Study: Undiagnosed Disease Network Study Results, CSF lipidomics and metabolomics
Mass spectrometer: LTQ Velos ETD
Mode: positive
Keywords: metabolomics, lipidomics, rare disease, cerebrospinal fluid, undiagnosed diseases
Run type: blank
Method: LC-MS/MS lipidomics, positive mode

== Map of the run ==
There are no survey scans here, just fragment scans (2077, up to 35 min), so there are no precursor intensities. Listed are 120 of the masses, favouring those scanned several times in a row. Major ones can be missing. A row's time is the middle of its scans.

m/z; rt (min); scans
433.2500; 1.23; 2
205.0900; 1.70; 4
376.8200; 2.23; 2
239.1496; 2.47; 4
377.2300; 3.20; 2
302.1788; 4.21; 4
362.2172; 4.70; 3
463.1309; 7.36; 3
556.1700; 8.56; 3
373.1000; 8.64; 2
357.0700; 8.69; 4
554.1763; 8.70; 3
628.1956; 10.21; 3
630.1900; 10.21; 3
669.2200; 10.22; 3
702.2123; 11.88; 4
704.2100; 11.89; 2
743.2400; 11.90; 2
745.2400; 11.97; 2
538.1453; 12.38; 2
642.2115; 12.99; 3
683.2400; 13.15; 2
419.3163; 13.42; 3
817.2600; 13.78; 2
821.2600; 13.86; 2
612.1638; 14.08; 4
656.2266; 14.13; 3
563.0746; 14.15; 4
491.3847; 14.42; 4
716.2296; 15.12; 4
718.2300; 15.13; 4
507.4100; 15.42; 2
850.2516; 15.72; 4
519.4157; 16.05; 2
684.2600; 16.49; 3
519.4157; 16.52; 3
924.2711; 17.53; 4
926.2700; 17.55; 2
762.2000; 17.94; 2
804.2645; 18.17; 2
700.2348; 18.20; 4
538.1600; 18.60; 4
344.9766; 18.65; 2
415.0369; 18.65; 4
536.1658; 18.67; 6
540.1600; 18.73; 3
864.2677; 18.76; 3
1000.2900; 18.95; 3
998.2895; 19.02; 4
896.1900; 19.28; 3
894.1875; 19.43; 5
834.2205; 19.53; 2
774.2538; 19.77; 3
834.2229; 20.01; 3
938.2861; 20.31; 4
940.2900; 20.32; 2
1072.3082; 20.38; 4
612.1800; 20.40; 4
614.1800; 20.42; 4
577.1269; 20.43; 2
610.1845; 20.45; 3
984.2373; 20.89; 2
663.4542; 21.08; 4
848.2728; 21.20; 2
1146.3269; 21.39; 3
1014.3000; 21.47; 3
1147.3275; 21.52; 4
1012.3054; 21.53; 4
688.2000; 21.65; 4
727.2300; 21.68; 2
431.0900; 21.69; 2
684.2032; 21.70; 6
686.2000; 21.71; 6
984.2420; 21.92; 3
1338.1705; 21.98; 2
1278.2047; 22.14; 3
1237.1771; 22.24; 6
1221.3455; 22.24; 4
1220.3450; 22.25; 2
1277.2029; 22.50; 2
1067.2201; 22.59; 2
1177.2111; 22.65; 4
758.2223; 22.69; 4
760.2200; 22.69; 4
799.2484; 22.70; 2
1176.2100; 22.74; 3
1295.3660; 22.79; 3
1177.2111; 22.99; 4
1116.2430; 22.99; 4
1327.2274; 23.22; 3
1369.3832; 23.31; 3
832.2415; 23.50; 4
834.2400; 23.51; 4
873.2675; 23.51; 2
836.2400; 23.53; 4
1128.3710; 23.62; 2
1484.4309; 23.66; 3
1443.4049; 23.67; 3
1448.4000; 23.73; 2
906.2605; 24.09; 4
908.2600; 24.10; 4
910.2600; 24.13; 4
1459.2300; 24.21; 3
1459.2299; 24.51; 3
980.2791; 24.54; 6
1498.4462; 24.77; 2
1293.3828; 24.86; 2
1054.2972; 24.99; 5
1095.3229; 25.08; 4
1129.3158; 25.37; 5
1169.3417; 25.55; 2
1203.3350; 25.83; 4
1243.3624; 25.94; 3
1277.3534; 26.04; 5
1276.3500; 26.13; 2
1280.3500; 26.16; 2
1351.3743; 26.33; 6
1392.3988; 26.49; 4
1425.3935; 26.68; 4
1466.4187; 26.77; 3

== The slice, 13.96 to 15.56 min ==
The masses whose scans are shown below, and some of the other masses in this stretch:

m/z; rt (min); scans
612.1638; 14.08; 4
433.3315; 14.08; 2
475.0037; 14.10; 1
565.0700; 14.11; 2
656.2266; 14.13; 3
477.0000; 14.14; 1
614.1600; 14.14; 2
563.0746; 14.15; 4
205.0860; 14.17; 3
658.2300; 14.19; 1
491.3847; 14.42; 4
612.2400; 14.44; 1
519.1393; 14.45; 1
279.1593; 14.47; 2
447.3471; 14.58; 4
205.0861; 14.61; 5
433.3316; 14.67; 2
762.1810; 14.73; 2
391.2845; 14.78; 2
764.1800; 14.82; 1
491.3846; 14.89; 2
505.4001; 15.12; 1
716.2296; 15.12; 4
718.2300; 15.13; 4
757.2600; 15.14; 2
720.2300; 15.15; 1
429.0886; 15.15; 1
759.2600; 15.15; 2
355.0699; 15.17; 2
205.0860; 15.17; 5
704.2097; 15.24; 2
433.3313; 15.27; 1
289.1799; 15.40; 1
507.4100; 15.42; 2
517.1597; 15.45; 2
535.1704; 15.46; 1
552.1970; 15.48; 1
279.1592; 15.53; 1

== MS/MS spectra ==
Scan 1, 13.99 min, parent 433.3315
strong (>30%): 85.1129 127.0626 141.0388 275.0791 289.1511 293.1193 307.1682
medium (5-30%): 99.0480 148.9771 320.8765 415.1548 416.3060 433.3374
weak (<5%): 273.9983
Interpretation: Best ion formula, uncertain: C27H45O4+. This scan alone may not settle the call. Some main peaks are unassigned, so the spectrum may be mixed.

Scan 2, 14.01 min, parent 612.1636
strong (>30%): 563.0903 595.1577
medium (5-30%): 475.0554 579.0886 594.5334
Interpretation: Reads as siloxane background ion. This scan alone may not settle the call.

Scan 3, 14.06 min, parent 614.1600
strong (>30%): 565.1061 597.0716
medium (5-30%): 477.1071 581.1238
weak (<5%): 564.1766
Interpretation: Reads as siloxane background ion. This scan alone may not settle the call.

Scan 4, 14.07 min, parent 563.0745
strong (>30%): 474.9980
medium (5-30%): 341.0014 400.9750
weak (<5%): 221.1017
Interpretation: Reads as siloxane background ion. This scan alone may not settle the call.

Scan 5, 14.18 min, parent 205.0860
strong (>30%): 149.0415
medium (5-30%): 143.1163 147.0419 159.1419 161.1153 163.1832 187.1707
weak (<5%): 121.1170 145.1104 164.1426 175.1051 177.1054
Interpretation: The ion is C12H13O3+. This scan alone may not settle the call. Some main peaks are unassigned, so the spectrum may be mixed.

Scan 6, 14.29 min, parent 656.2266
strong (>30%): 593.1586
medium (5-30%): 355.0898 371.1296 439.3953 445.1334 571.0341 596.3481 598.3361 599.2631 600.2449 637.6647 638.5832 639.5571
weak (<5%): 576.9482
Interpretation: Reads as siloxane background ion. This scan alone may not settle the call.

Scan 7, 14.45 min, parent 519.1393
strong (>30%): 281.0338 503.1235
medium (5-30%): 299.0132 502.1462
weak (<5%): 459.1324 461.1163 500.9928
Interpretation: Reads as siloxane background ion. This scan alone may not settle the call.

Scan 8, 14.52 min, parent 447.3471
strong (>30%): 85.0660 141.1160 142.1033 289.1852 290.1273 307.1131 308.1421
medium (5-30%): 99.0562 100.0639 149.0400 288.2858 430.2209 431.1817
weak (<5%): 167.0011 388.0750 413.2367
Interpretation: Best ion formula, uncertain: C28H47O4+. Some main peaks are unassigned, so the spectrum may be mixed.

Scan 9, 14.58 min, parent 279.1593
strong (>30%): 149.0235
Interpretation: Ion C16H23O4+, likely [M+H]+ of C16H22O4; structure open. Likely class: Benzene and substituted derivatives.
Chance of each structure for C16H22O4 [M+H]+: Diisobutyl phthalate, CC(C)COC(=O)c1ccccc1C(=O)OCC(C)C: 17%; Octyl hydrogen phthalate, CCCCCCCCOC(=O)c1ccccc1C(=O)O: 6%; Dibutyl phthalate, CCCCOC(=O)c1ccccc1C(=O)OCCCC: 6%; none of these: 71%
Assigned peaks: 149.0235 C8H5O3+

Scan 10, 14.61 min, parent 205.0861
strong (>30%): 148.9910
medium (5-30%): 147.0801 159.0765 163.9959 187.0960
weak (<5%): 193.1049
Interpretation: Best ion formula, uncertain: C12H13O3+. This scan alone may not settle the call. Some main peaks are unassigned, so the spectrum may be mixed.

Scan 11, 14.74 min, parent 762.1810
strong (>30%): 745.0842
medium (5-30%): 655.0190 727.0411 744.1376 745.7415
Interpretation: Reads as siloxane background ion. This scan alone may not settle the call.

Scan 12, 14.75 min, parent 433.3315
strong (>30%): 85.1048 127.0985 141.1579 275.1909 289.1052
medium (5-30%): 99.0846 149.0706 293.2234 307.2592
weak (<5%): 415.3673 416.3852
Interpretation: The ion is C27H45O4+. This scan alone may not settle the call. Some main peaks are unassigned, so the spectrum may be mixed.

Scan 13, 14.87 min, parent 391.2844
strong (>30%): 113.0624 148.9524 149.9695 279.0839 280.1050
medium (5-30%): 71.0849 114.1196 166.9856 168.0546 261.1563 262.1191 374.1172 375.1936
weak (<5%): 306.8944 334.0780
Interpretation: Best ion formula, uncertain: C24H39O4+. Some main peaks are unassigned, so the spectrum may be mixed.

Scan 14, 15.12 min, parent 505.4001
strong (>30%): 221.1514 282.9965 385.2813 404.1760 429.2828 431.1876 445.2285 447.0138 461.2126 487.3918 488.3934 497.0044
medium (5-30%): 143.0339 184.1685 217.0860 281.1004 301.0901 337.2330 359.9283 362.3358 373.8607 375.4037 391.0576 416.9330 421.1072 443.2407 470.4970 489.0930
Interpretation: Best ion formula, uncertain: C30H53N2O4+. Some main peaks are unassigned, so the spectrum may be mixed.

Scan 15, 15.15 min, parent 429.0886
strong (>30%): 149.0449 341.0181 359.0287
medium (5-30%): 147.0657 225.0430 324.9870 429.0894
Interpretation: Reads as siloxane background ion.

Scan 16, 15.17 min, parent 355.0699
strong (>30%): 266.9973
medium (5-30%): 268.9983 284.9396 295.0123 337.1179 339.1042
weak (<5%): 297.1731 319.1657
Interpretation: Reads as siloxane background ion. This scan alone may not settle the call.

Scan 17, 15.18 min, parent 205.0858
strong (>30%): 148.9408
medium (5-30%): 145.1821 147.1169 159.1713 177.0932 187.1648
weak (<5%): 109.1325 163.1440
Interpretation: The ion is C12H13O3+. This scan alone may not settle the call. Some main peaks are unassigned, so the spectrum may be mixed.

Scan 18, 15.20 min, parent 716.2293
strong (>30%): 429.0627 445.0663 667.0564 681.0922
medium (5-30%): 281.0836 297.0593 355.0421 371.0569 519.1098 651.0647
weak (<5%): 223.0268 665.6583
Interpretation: Reads as siloxane background ion. This scan alone may not settle the call.

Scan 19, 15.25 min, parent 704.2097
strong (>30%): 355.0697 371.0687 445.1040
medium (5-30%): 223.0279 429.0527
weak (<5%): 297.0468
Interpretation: Reads as siloxane background ion. This scan alone may not settle the call.

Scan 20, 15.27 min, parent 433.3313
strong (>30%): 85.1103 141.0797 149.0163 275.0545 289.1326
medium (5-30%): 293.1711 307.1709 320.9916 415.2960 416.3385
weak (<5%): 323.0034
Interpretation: Best ion formula, uncertain: C27H45O4+. This scan alone may not settle the call. Some main peaks are unassigned, so the spectrum may be mixed.

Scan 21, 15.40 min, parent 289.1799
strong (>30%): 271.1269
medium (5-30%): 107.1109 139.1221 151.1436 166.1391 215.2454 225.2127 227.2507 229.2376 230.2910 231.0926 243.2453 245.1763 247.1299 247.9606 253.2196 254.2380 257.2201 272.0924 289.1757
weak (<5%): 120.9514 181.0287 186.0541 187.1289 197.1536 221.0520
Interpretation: Best ion formula, uncertain: C18H25O3+. This scan alone may not settle the call. Some main peaks are unassigned, so the spectrum may be mixed.

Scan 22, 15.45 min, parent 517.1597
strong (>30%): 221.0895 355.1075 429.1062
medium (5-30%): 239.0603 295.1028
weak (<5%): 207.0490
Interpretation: Reads as siloxane background ion. This scan alone may not settle the call.

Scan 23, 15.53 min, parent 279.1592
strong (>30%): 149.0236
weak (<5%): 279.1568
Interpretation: Ion C16H23O4+, likely [M+H]+ of C16H22O4; structure open. Likely class: Benzene and substituted derivatives.
Chance of each structure for C16H22O4 [M+H]+: Dibutyl phthalate, CCCCOC(=O)c1ccccc1C(=O)OCCCC: 26%; Octyl hydrogen phthalate, CCCCCCCCOC(=O)c1ccccc1C(=O)O: 6%; Diisobutyl phthalate, CC(C)COC(=O)c1ccccc1C(=O)OCC(C)C: 5%; none of these: 63%
Assigned peaks: 149.0236 C8H5O3+; 279.1568 C16H23O4+ (precursor)

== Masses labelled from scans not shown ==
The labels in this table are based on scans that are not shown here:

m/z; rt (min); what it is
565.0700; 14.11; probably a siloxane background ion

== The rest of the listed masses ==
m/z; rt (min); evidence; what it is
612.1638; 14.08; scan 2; probably a siloxane background ion
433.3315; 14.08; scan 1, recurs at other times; tentatively C27H45O4+ (the spectrum may be mixed) (perhaps background, or a peak's tail)
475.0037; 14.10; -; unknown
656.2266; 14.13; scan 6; probably a siloxane background ion
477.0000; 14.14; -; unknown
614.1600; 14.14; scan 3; probably a siloxane background ion
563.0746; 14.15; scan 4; probably a siloxane background ion
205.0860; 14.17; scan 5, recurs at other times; probably C12H13O3+ (the spectrum may be mixed) (perhaps background, or a peak's tail)
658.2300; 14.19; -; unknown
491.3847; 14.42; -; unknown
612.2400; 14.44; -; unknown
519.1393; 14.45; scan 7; probably a siloxane background ion
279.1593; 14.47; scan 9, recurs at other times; probably C16H22O4 [M+H]+ (perhaps background, or a peak's tail)
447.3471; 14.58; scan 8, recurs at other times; tentatively C28H47O4+ (the spectrum may be mixed) (perhaps background, or a peak's tail)
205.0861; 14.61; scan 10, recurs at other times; tentatively C12H13O3+ (the spectrum may be mixed) (perhaps background, or a peak's tail)
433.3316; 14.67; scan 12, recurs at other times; probably C27H45O4+ (the spectrum may be mixed) (perhaps background, or a peak's tail)
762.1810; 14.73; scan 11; probably a siloxane background ion
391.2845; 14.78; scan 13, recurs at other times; tentatively C24H39O4+ (the spectrum may be mixed) (perhaps background, or a peak's tail)
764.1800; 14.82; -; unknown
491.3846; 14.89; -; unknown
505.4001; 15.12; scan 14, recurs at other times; tentatively C30H53N2O4+ (the spectrum may be mixed) (perhaps background, or a peak's tail)
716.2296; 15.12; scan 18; probably a siloxane background ion
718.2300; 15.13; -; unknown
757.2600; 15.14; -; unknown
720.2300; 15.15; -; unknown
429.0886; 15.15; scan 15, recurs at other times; probably a siloxane background ion (perhaps background, or a peak's tail)
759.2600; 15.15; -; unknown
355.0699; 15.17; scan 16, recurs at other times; probably a siloxane background ion (perhaps background, or a peak's tail)
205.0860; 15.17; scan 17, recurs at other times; probably C12H13O3+ (the spectrum may be mixed) (perhaps background, or a peak's tail)
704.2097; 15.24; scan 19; probably a siloxane background ion
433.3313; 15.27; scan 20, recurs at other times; tentatively C27H45O4+ (the spectrum may be mixed) (perhaps background, or a peak's tail)
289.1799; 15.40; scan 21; tentatively C18H25O3+ (the spectrum may be mixed)
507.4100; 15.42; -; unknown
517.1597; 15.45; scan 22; probably a siloxane background ion
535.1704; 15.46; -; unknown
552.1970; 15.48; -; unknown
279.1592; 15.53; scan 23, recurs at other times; probably C16H22O4 [M+H]+ (perhaps background, or a peak's tail)